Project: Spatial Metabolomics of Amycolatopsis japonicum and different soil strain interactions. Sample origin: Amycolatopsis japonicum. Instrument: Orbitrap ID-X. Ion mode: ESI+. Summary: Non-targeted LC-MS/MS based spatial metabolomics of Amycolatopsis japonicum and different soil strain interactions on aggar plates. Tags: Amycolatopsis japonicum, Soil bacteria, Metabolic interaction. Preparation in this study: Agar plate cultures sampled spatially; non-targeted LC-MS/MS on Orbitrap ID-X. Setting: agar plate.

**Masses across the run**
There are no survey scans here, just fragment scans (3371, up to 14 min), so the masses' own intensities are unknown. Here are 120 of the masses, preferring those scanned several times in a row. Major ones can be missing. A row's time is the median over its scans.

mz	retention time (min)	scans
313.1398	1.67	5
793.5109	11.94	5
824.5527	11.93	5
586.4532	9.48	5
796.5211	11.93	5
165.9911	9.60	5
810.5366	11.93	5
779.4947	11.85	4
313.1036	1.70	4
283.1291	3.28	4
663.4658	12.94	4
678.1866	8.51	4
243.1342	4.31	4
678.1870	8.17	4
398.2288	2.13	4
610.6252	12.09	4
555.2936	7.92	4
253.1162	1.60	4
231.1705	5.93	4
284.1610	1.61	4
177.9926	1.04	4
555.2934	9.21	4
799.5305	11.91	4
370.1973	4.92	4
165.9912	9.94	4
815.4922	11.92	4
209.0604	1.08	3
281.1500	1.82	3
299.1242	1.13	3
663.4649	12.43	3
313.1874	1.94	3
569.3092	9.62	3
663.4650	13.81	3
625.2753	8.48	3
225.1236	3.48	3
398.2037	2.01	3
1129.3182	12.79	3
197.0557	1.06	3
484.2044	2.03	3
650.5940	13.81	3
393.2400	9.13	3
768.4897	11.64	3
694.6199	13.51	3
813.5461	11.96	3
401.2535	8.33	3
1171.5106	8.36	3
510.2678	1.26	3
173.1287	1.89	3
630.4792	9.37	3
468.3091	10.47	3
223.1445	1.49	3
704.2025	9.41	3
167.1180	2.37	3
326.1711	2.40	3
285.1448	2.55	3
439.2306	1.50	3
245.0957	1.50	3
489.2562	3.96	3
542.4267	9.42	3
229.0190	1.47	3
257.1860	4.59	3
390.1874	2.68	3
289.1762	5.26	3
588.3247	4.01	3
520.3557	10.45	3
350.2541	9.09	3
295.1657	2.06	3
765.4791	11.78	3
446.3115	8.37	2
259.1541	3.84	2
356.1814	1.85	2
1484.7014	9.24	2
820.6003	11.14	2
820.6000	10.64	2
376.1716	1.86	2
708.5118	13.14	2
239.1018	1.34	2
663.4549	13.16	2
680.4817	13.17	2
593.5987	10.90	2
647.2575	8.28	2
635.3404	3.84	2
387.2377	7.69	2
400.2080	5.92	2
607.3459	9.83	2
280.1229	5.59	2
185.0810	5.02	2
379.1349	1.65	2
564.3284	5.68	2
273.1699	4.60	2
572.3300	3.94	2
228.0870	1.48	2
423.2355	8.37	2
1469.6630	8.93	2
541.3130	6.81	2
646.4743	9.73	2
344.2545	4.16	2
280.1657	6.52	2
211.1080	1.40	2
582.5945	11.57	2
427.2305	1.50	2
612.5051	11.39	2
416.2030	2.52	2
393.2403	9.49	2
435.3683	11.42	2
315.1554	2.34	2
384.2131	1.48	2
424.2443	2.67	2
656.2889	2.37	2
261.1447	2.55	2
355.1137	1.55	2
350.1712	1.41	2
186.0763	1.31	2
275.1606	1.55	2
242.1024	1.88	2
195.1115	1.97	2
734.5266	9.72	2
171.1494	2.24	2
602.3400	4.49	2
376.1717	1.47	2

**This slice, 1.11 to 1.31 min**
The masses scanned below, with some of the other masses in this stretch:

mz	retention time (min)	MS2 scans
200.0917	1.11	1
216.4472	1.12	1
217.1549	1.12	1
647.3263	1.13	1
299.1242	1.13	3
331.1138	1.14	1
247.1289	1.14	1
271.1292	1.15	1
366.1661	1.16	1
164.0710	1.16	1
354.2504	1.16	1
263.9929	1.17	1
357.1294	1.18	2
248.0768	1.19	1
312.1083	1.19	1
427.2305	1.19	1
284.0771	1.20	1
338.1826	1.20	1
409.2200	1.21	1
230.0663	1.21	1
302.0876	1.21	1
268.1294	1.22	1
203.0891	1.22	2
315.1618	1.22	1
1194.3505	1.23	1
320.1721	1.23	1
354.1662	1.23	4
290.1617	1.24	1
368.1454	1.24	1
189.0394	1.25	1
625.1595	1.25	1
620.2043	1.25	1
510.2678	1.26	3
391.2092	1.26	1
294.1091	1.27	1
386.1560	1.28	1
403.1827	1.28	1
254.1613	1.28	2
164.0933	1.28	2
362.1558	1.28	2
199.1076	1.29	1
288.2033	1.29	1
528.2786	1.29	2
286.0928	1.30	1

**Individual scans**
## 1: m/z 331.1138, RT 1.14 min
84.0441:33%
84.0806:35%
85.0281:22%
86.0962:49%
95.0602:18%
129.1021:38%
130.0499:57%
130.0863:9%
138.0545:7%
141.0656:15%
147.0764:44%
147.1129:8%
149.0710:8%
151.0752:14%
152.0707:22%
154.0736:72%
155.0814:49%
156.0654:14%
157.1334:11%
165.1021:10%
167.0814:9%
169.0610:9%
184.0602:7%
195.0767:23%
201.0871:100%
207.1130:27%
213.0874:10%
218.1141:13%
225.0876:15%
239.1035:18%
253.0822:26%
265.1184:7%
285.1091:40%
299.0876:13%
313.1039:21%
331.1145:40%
C13H19N2O8+; most likely C13H18N2O8 as [M+H]+. No structure assigned.
Annotated peaks:
  84.0441: C4H6NO+
  84.0806: C5H10N+
  85.0281: C4H5O2+
  86.0962: C5H12N+
  95.0602: C5H7N2+
  129.1021: C6H13N2O+
  130.0499: C5H8NO3+
  130.0863: C6H12NO2+
  138.0545: C7H8NO2+ (loss of C6H11NO6)
  141.0656: C6H9N2O2+ (loss of C7H10O6)
  147.0764: C5H11N2O3+ (loss of C8H8O5)
  147.1129: C6H15N2O2+ (loss of C7H4O6)
  149.0710: C8H9N2O+ (loss of C5H10O7)
  151.0752: C9H11O2+ (loss of C4H8N2O6)
  152.0707: C8H10NO2+ (loss of C5H9NO6)
  154.0736: C7H10N2O2+•
  155.0814: C7H11N2O2+ (loss of C6H8O6)
  156.0654: C7H10NO3+ (loss of C6H9NO5)
  165.1021: C9H13N2O+ (loss of C4H6O7)
  167.0814: C8H11N2O2+ (loss of C5H8O6)
  169.0610: C7H9N2O3+ (loss of C6H10O5)
  184.0602: C8H10NO4+ (loss of C5H9NO4)
  195.0767: C9H11N2O3+ (loss of C4H8O5)
  201.0871: C8H13N2O4+ (loss of C5H6O4)
  207.1130: C11H15N2O2+ (loss of C2H4O6)
  213.0874: C9H13N2O4+ (loss of C4H6O4)
  225.0876: C10H13N2O4+ (loss of C3H6O4)
  253.0822: C11H13N2O5+ (loss of C2H6O3)
  299.0876: C12H15N2O7+ (loss of CH4O)
  313.1039: C13H17N2O7+ (loss of H2O)
  331.1145: C13H19N2O8+ (precursor)

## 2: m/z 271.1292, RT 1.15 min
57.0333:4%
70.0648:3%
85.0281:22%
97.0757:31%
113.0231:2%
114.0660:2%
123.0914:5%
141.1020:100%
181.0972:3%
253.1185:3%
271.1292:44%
Composition C12H19N2O5+; not identified further. Likely class: Carboxylic acids and derivatives.
Annotated peaks:
  85.0281: C4H5O2+ (loss of C8H14N2O3)
  97.0757: C5H9N2+ (loss of C7H10O5)
  123.0914: C7H11N2+ (loss of C5H8O5)
  141.1020: C7H13N2O+ (loss of C5H6O4)
  271.1292: C12H19N2O5+ (precursor)

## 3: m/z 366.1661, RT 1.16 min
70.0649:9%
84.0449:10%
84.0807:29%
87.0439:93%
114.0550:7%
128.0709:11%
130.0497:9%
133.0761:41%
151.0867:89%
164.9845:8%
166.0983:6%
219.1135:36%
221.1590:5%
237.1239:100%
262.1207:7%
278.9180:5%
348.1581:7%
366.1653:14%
Formula only (level 4): C17H23N3O6, [M+H]+.
Annotated peaks:
  70.0649: C4H8N+
  84.0449: C4H6NO+
  84.0807: C5H10N+
  87.0439: C4H7O2+
  114.0550: C5H8NO2+
  128.0709: C6H10NO2+
  130.0497: C5H8NO3+
  133.0761: C8H9N2+
  151.0867: C8H11N2O+
  219.1135: C12H15N2O2+ (loss of C5H9NO4)
  237.1239: C12H17N2O3+ (loss of C5H7NO3)
  366.1653: C17H24N3O6+ (precursor)

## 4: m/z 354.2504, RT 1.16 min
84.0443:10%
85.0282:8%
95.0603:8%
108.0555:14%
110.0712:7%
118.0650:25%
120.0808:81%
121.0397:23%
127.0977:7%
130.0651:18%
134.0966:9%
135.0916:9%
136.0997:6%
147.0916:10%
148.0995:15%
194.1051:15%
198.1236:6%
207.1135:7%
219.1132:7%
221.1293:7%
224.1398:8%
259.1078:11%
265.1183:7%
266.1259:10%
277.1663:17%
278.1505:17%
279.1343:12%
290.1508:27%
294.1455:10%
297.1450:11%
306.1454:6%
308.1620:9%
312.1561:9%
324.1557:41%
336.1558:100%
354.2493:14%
Low-mass fragments fit 147.0916 C9H11N2+, 135.0916 C8H11N2+, 134.0966 C9H12N+, 130.0651 C9H8N+, 127.0977 C5H11N4+, 120.0808 C8H10N+, 118.0650 C8H8N+, 110.0712 C5H8N3+, 108.0555 C5H6N3+, 95.0603 C5H7N2+, 85.0282 C4H5O2+, 84.0443 C4H6NO+. Possible markers: 130.0651 (indole methylene), 120.0808 (phenylalanine immonium).

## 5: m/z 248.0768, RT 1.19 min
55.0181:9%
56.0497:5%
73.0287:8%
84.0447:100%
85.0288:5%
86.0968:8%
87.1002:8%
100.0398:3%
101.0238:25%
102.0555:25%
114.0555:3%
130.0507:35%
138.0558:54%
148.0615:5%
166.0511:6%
Tentatively N(2)-Succinylglutamate, O=C(O)CCC(=O)NC(CCC(=O)O)C(=O)O (C9H13NO7, [M+H]+). Likely class: Carboxylic acids and derivatives.
Annotated peaks:
  55.0181: C3H3O+ (loss of C6H11NO6)
  56.0497: C3H6N+ (loss of C6H8O7)
  73.0287: C3H5O2+ (loss of C6H9NO5)
  84.0447: C4H6NO+ (loss of C5H8O6)
  85.0288: C4H5O2+ (loss of C5H9NO5)
  86.0968: C5H12N+ (loss of C4H2O7)
  101.0238: C4H5O3+ (loss of C5H9NO4)
  102.0555: C4H8NO2+ (loss of C5H6O5)
  130.0507: C5H8NO3+ (loss of C4H6O4)
  138.0558: C7H8NO2+ (loss of C2H6O5)
Ranked candidates for C9H13NO7 [M+H]+:
  N(2)-Succinylglutamate, O=C(O)CCC(=O)NC(CCC(=O)O)C(=O)O (0.64)
  other (0.36)

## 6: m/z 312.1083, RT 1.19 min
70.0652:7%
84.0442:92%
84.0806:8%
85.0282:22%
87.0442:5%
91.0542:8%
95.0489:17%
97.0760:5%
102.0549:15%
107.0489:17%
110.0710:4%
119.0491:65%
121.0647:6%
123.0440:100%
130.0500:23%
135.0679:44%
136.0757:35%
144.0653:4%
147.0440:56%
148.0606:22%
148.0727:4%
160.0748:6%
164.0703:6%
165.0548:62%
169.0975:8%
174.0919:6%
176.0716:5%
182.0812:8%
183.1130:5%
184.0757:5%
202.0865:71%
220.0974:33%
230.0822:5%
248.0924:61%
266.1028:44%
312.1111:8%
C14H18NO7+; most likely C14H17NO7 as [M+H]+. No structure assigned. Likely class: Carboxylic acids and derivatives.
Annotated peaks:
  70.0652: C4H8N+
  84.0442: C4H6NO+
  84.0806: C5H10N+
  85.0282: C4H5O2+
  87.0442: C4H7O2+
  91.0542: C7H7+
  95.0489: C6H7O+
  102.0549: C4H8NO2+
  107.0489: C7H7O+
  119.0491: C8H7O+ (loss of C6H11NO6)
  121.0647: C8H9O+ (loss of C6H9NO6)
  123.0440: C7H7O2+ (loss of C7H11NO5)
  130.0500: C5H8NO3+ (loss of C9H10O4)
  135.0679: C8H9NO+•
  136.0757: C8H10NO+ (loss of C6H8O6)
  144.0653: C6H10NO3+ (loss of C8H8O4)
  147.0440: C9H7O2+ (loss of C5H11NO5)
  148.0606: C5H10NO4+ (loss of C9H8O3)
  160.0748: C10H10NO+ (loss of C4H8O6)
  164.0703: C9H10NO2+ (loss of C5H8O5)
  165.0548: C9H9O3+ (loss of C5H9NO4)
  174.0919: C11H12NO+ (loss of C3H6O6)
  182.0812: C9H12NO3+ (loss of C5H6O4)
  184.0757: C12H10NO+
  202.0865: C12H12NO2+ (loss of C2H6O5)
  220.0974: C12H14NO3+ (loss of C2H4O4)
  248.0924: C13H14NO4+ (loss of CH2O2 + H2O)
  266.1028: C13H16NO5+ (loss of CH2O2)
  312.1111: C14H18NO7+ (precursor)
Ranked candidates for C14H17NO7 [M+H]+:
  O=C(O)CCC(NC(Cc1ccc(O)cc1)C(=O)O)C(=O)O (0.15)
  other (0.85)

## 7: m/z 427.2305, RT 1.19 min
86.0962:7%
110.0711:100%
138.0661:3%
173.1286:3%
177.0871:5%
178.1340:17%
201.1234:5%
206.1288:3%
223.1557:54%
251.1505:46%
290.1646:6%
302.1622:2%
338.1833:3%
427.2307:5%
C18H31N6O6+; most likely C18H30N6O6 as [M+H]+. No structure assigned. Likely class: Polypeptides.
Annotated peaks:
  86.0962: C5H12N+
  110.0711: C5H8N3+
  177.0871: C6H13N2O4+
  178.1340: C10H16N3+
  201.1234: C9H17N2O3+
  223.1557: C11H19N4O+
  251.1505: C12H19N4O2+ (loss of C6H12N2O4)
  427.2307: C18H31N6O6+ (precursor)

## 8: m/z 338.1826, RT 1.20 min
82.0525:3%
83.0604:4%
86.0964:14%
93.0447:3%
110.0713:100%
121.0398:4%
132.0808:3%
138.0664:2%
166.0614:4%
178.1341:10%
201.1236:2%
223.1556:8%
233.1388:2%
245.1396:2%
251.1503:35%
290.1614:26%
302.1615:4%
Tentative composition C15H24N5O4+.
Annotated peaks:
  83.0604: C4H7N2+
  86.0964: C5H12N+
  110.0713: C5H8N3+
  121.0398: C6H5N2O+
  178.1341: C10H16N3+ (loss of C5H8N2O4)
  223.1556: C11H19N4O+ (loss of C4H5NO3)
  251.1503: C12H19N4O2+ (loss of C3H5NO2)
  290.1614: C14H20N5O2+ (loss of CH4O2)
  302.1615: C15H20N5O2+ (loss of 2 H2O)

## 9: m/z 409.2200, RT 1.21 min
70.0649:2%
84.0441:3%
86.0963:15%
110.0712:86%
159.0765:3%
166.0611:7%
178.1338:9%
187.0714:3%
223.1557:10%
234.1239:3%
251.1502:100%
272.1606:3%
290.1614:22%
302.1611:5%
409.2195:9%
Comes out with scan 7, and together they fit one molecule, C18H30N6O6, as [M+H]+ there and [M+H-H2O]+ here. So this ion is probably C18H29N6O5+.
Annotated peaks:
  86.0963: C5H12N+
  110.0712: C5H8N3+
  166.0611: C7H8N3O2+
  178.1338: C10H16N3+
  223.1557: C11H19N4O+ (loss of C7H10N2O4)
  251.1502: C12H19N4O2+ (loss of C6H10N2O3)
  290.1614: C14H20N5O2+ (loss of C4H9NO3)
  302.1611: C15H20N5O2+ (loss of C3H9NO3)
  409.2195: C18H29N6O5+ (precursor)

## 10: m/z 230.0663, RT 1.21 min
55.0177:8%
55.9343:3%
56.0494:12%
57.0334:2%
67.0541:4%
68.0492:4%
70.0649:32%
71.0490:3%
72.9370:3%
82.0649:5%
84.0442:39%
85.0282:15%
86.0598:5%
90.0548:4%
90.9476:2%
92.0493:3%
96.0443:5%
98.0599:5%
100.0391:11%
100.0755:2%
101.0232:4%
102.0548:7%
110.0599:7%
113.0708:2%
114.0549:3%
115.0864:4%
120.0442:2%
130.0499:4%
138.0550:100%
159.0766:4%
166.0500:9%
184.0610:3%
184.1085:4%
Composition C9H12NO6+; not identified further. Likely class: Carboxylic acids and derivatives.
Annotated peaks:
  55.0177: C3H3O+ (loss of C6H9NO5)
  56.0494: C3H6N+ (loss of C6H6O6)
  70.0649: C4H8N+ (loss of C5H4O6)
  82.0649: C5H8N+ (loss of C4H4O6)
  84.0442: C4H6NO+ (loss of C5H6O5)
  85.0282: C4H5O2+ (loss of C5H7NO4)
  86.0598: C4H8NO+ (loss of C5H4O5)
  90.0548: C3H8NO2+ (loss of C6H4O4)
  96.0443: C5H6NO+ (loss of C4H6O5)
  98.0599: C5H8NO+ (loss of C4H4O5)
  100.0391: C4H6NO2+ (loss of C5H6O4)
  101.0232: C4H5O3+ (loss of C5H7NO3)
  102.0548: C4H8NO2+ (loss of C5H4O4)
  110.0599: C6H8NO+ (loss of C3H4O5)
  130.0499: C5H8NO3+ (loss of C4H4O3)
  138.0550: C7H8NO2+ (loss of C2H4O4)
  166.0500: C8H8NO3+ (loss of CH2O2 + H2O)

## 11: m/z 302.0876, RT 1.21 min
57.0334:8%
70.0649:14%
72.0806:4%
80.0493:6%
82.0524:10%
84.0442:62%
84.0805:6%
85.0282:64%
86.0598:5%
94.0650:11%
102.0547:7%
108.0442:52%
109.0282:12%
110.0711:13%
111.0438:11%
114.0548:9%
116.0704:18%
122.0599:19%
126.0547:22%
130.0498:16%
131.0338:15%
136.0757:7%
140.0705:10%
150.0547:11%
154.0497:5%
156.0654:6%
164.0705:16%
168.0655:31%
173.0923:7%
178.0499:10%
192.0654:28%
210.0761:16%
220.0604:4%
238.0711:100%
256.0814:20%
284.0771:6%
C12H16NO8+; most likely C12H15NO8 as [M+H]+. No structure assigned. Likely class: Carboxylic acids and derivatives.
Annotated peaks:
  57.0334: C3H5O+
  70.0649: C4H8N+
  80.0493: C5H6N+
  84.0442: C4H6NO+
  84.0805: C5H10N+
  85.0282: C4H5O2+
  86.0598: C4H8NO+
  94.0650: C6H8N+
  102.0547: C4H8NO2+
  108.0442: C6H6NO+ (loss of C6H10O7)
  109.0282: C6H5O2+ (loss of C6H11NO6)
  111.0438: C6H7O2+ (loss of C6H9NO6)
  114.0548: C5H8NO2+ (loss of C7H8O6)
  116.0704: C5H10NO2+ (loss of C7H6O6)
  122.0599: C7H8NO+ (loss of C5H8O7)
  126.0547: C6H8NO2+ (loss of C6H8O6)
  130.0498: C5H8NO3+ (loss of C7H8O5)
  131.0338: C5H7O4+ (loss of C7H9NO4)
  136.0757: C8H10NO+ (loss of C4H6O7)
  140.0705: C7H10NO2+ (loss of C5H6O6)
  150.0547: C8H8NO2+ (loss of C4H8O6)
  154.0497: C7H8NO3+ (loss of C5H8O5)
  156.0654: C7H10NO3+ (loss of C5H6O5)
  164.0705: C9H10NO2+ (loss of C3H6O6)
  168.0655: C8H10NO3+ (loss of C4H6O5)
  178.0499: C9H8NO3+ (loss of C3H8O5)
  192.0654: C10H10NO3+ (loss of C2H6O5)
  210.0761: C10H12NO4+ (loss of C2H4O4)
  220.0604: C11H10NO4+
  238.0711: C11H12NO5+ (loss of CH2O2 + H2O)
  256.0814: C11H14NO6+ (loss of CH2O2)
  284.0771: C12H14NO7+ (loss of H2O)

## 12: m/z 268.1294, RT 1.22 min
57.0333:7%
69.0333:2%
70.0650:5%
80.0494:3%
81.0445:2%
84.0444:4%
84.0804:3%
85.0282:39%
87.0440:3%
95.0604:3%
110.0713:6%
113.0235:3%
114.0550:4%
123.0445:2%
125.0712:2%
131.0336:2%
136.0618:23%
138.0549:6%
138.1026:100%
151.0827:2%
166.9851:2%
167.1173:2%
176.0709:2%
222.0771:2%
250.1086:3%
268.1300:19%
Tentative composition C12H18N3O4+.
Annotated peaks:
  57.0333: C3H5O+
  70.0650: C4H8N+ (loss of C8H10N2O4)
  85.0282: C4H5O2+ (loss of C8H13N3O2)
  110.0713: C5H8N3+ (loss of C7H10O4)
  138.0549: C7H8NO2+ (loss of C5H10N2O2)
  138.1026: C7H12N3+ (loss of C5H6O4)
  268.1300: C12H18N3O4+ (precursor)

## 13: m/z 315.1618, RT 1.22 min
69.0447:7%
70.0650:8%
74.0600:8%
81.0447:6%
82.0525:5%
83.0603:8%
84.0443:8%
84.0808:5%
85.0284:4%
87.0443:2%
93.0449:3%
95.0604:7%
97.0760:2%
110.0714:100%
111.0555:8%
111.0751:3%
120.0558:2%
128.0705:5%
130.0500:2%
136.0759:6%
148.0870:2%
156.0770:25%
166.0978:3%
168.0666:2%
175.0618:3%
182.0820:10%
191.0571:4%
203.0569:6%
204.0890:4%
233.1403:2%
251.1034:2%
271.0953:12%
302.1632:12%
Low-mass fragments fit 111.0555 C5H7N2O+, 110.0714 C5H8N3+, 95.0604 C5H7N2+, 84.0443 C4H6NO+, 83.0603 C4H7N2+, 81.0447 C4H5N2+, 74.0600 C3H8NO+, 70.0650 C4H8N+, 69.0447 C3H5N2+. Possible markers: 110.0714 (histidine immonium).

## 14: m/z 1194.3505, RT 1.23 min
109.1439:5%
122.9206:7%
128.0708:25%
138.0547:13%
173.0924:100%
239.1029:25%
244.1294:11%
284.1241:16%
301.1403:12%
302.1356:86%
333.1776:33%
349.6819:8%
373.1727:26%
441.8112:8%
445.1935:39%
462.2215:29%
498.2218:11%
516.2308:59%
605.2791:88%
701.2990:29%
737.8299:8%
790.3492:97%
Tentatively CC(=O)NC1C(OP(=O)(O)OP(=O)(O)OCC2OC(n3ccc(=O)[nH]c3=O)C(O)C2O)OC(CO)C(O)C1OC(C)C(=O)NC(C)C(=O)NC(CCC(=O)NC(CCCC(N)C(=O)O)C(=O)NC(C)C(=O)NC(C)C(=O)O)C(=O)O or a related isomer (C41H65N9O28P2, [M+H]+).
Annotated peaks:
  128.0708: C6H10NO2+
  173.0924: C7H13N2O3+
Ranked candidates for C41H65N9O28P2 [M+H]+:
  CC(=O)NC1C(OP(=O)(O)OP(=O)(O)OCC2OC(n3ccc(=O)[nH]c3=O)C(O)C2O)OC(CO)C(O)C1OC(C)C(=O)NC(C)C(=O)NC(CCC(=O)NC(CCCC(N)C(=O)O)C(=O)NC(C)C(=O)NC(C)C(=O)O)C(=O)O (0.41)
  CC(=O)NC1C(OP(=O)(O)OP(=O)(O)OCC2OC(n3ccc(=O)[nH]c3=O)C(O)C2O)OC(CO)C(O)C1OC(C)C(=O)NC(C)C(=O)NC(CCC(=O)O)C(=O)NC(CCCC(N)C(=O)O)C(=O)NC(C)C(=O)NC(C)C(=O)O (0.07)
  CC(=O)NC1C(OP(=O)(O)OP(=O)(O)OCC2OC(n3ccc(=O)[nH]c3=O)C(O)C2O)OC(CO)C(O)C1OC(C)C(=O)NC(C)C(=O)NC(CCC(=O)NC(CCCC(N)C(=O)NC(C)C(=O)NC(C)C(=O)O)C(=O)O)C(=O)O (0.03)
  other (0.49)

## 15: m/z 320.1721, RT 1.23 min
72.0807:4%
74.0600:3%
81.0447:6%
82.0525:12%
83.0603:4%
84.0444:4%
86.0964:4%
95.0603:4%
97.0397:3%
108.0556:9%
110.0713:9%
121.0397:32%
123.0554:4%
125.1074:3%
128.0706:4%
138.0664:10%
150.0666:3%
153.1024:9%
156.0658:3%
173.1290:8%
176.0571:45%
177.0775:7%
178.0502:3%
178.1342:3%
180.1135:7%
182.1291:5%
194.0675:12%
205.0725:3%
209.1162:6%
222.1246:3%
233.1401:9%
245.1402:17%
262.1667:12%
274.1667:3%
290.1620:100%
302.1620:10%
C15H22N5O3+; most likely C15H21N5O3 as [M+H]+. No structure assigned.
Annotated peaks:
  72.0807: C4H10N+
  81.0447: C4H5N2+
  108.0556: C5H6N3+
  110.0713: C5H8N3+
  121.0397: C6H5N2O+ (loss of C9H17N3O2)
  138.0664: C6H8N3O+ (loss of C9H14N2O2)
  153.1024: C8H13N2O+ (loss of C7H9N3O2)
  173.1290: C8H17N2O2+ (loss of C7H5N3O)
  176.0571: C7H6N5O+ (loss of C8H16O2)
  177.0775: C8H9N4O+ (loss of C7H13NO2)
  180.1135: C9H14N3O+ (loss of C6H8N2O2)
  182.1291: C9H16N3O+ (loss of C6H6N2O2)
  194.0675: C7H8N5O2+ (loss of C8H14O)
  209.1162: C12H17O3+ (loss of C3H5N5)
  233.1401: C12H17N4O+ (loss of C3H5NO2)
  245.1402: C13H17N4O+ (loss of C2H5NO2)
  262.1667: C13H20N5O+ (loss of C2H2O2)
  290.1620: C14H20N5O2+ (loss of CH2O)
  302.1620: C15H20N5O2+ (loss of H2O)

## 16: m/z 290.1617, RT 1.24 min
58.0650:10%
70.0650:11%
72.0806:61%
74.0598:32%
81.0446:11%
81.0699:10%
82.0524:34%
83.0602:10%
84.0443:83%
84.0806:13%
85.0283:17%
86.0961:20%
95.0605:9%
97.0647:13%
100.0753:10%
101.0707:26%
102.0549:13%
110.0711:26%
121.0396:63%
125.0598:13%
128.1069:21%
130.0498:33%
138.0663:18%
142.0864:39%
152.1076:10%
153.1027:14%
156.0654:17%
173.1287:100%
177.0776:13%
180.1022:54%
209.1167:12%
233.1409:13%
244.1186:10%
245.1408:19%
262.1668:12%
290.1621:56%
Tentative formulas, best first: C14H20N5O2+, score 0.09. Losses from the precursor: CO to 262.1668, CH3NO to 245.1408, C2H6O to 244.1186. Low-mass fragments fit 173.1287 C8H17N2O2+, 153.1027 C8H13N2O+, 142.0864 C7H12NO2+, 138.0663 C6H8N3O+, 130.0498 C5H8NO3+, 128.1069 C7H14NO+, 125.0598 C7H9O2+, 110.0711 C5H8N3+, 102.0549 C4H8NO2+, 101.0707 C4H9N2O+, 100.0753 C5H10NO+, 97.0647 C6H9O+, 95.0605 C5H7N2+, 86.0961 C5H12N+, 85.0283 C4H5O2+, 84.0806 C5H10N+, 84.0443 C4H6NO+, 83.0602 C4H7N2+, 81.0699 C6H9+, 81.0446 C4H5N2+, 74.0598 C3H8NO+, 72.0806 C4H10N+, 70.0650 C4H8N+, 58.0650 C3H8N+. Possible markers: 110.0711 (histidine immonium), 86.0961 (leucine or isoleucine immonium), 84.0443 (glutamate or glutamine fragment).

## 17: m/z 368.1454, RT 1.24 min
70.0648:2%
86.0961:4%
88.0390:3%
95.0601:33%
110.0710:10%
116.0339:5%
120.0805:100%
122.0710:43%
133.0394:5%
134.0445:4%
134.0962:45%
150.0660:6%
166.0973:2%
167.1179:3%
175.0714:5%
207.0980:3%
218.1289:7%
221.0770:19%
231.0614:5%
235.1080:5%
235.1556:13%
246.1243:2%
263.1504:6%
C16H22N3O7+; most likely C16H21N3O7 as [M+H]+. No structure assigned. Likely class: Carboxylic acids and derivatives.
Annotated peaks:
  86.0961: C5H12N+
  95.0601: C5H7N2+
  110.0710: C5H8N3+
  116.0339: C4H6NO3+
  120.0805: C8H10N+
  122.0710: C6H8N3+
  133.0394: C7H5N2O+
  134.0445: C4H8NO4+
  134.0962: C9H12N+
  150.0660: C7H8N3O+
  175.0714: C6H11N2O4+ (loss of C10H11NO3)
  218.1289: C12H16N3O+ (loss of C4H6O6)
  221.0770: C7H13N2O6+ (loss of C9H9NO)
  231.0614: C8H11N2O6+ (loss of C8H11NO)
  235.1080: C12H15N2O3+ (loss of C4H7NO4)
  235.1556: C14H21NO2+•
Ranked candidates for C16H21N3O7 [M+H]+:
  Phe-Ser-Asp, NC(Cc1ccccc1)C(=O)NC(CO)C(=O)NC(CC(=O)O)C(=O)O (0.06)
  NC(Cc1ccccc1)C(=O)NC(CNC(CC(=O)O)C(=O)O)C(=O)O (in silico) (0.05)
  other (0.89)

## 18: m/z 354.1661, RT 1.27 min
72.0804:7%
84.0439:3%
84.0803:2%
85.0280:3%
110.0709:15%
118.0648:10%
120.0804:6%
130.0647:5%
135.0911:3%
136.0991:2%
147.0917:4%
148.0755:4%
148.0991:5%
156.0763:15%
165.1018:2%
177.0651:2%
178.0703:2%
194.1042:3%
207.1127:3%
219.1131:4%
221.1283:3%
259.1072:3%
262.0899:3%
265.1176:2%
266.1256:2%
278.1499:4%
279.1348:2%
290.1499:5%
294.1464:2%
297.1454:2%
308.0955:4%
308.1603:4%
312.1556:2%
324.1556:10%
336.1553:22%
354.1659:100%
C16H24N3O6+; most likely C16H23N3O6 as [M+H]+. No structure assigned.
Annotated peaks:
  72.0804: C4H10N+
  84.0439: C4H6NO+
  84.0803: C5H10N+
  85.0280: C4H5O2+
  110.0709: C5H8N3+
  118.0648: C8H8N+
  120.0804: C8H10N+
  130.0647: C9H8N+
  135.0911: C8H11N2+
  147.0917: C9H11N2+
  148.0755: C9H10NO+
  148.0991: C9H12N2+•
  156.0763: C6H10N3O2+ (loss of C10H14O4)
  165.1018: C9H13N2O+ (loss of C7H11NO5)
  177.0651: C9H9N2O2+ (loss of C7H15NO4)
  178.0703: C6H12NO5+ (loss of C10H12N2O)
  194.1042: C10H14N2O2+•
  207.1127: C11H15N2O2+ (loss of C5H9NO4)
  219.1131: C12H15N2O2+ (loss of C4H9NO4)
  221.1283: C12H17N2O2+ (loss of C4H7NO4)
  259.1072: C14H15N2O3+
  265.1176: C13H17N2O4+ (loss of C3H7NO2)
  266.1256: C13H18N2O4+•
  278.1499: C14H20N3O3+ (loss of C2H4O3)
  279.1348: C14H19N2O4+ (loss of C2H5NO2)
  290.1499: C15H20N3O3+ (loss of CH2O2 + H2O)
  297.1454: C14H21N2O5+ (loss of C2H3NO)
  308.1603: C15H22N3O4+ (loss of CH2O2)
  312.1556: C14H22N3O5+ (loss of C2H2O)
  324.1556: C15H22N3O5+ (loss of CH2O)
  336.1553: C16H22N3O5+ (loss of H2O)
  354.1659: C16H24N3O6+ (precursor)

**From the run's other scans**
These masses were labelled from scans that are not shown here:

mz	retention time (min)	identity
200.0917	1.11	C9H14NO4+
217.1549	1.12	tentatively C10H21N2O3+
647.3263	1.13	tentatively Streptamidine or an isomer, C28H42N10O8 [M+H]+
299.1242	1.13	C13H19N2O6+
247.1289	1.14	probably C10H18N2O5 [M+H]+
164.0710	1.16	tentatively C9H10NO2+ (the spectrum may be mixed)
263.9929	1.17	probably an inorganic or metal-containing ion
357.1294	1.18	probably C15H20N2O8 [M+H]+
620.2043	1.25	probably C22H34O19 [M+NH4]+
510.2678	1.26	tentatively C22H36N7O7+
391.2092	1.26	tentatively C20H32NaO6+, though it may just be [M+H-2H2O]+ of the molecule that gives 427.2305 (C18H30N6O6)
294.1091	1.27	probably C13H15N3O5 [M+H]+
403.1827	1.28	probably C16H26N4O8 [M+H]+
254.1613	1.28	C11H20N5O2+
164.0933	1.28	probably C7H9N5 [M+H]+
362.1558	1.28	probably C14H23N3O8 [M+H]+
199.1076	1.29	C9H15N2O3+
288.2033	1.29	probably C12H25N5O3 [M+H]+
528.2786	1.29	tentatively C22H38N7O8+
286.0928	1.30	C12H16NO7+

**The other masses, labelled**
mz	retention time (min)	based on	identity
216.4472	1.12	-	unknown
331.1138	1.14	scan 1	probably C13H18N2O8 [M+H]+
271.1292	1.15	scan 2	C12H19N2O5+
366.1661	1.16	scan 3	probably C17H23N3O6 [M+H]+
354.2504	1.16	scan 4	unknown
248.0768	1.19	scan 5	tentatively N(2)-Succinylglutamate, C9H13NO7 [M+H]+
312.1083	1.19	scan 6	probably C14H17NO7 [M+H]+
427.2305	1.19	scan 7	probably C18H30N6O6 [M+H]+
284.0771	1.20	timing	probably [M+H-H2O]+ of the molecule that gives 302.0876 (C12H15NO8)
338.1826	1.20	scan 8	tentatively C15H24N5O4+
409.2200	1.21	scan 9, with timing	probably [M+H-H2O]+ of the molecule that gives 427.2305 (C18H30N6O6)
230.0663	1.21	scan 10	C9H12NO6+
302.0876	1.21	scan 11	probably C12H15NO8 [M+H]+
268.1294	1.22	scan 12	tentatively C12H18N3O4+
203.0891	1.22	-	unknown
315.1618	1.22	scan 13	unknown
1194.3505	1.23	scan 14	tentatively CC(=O)NC1C(OP(=O)(O)OP(=O)(O)OCC2OC(n3ccc(=O)[nH]c3=O)C(O)C2O)OC(CO)C(O)C1OC(C)C(=O)NC(C)C(=O)NC(CCC(=O)NC(CCCC(N)C(=O)O)C(=O)NC(C)C(=O)NC(C)C(=O)O)C(=O)O or an isomer, C41H65N9O28P2 [M+H]+
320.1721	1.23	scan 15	probably C15H21N5O3 [M+H]+
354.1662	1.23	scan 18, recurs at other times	probably C16H23N3O6 [M+H]+ (perhaps background, or a peak's tail)
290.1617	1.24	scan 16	unknown
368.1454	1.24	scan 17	probably C16H21N3O7 [M+H]+
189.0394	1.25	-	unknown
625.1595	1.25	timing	probably [M+Na]+ of the molecule that gives 620.2043 (C22H34O19)
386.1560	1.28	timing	probably [M+H-NH3]+ of the molecule that gives 403.1827 (C16H26N4O8)

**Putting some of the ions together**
- At 1.19 min, 2 masses probably come from one molecule, C18H30N6O6: 427.2305 [M+H]+ and 409.2200 [M+H-H2O]+.
- At 1.21 min, 2 masses probably come from one molecule, C12H15NO8: 302.0876 [M+H]+ and 284.0771 [M+H-H2O]+.
- At 1.25 min, 2 masses probably come from one molecule, C22H34O19: 620.2043 [M+NH4]+ and 625.1595 [M+Na]+.
- At 1.28 min, 2 masses probably come from one molecule, C16H26N4O8: 403.1827 [M+H]+ and 386.1560 [M+H-NH3]+.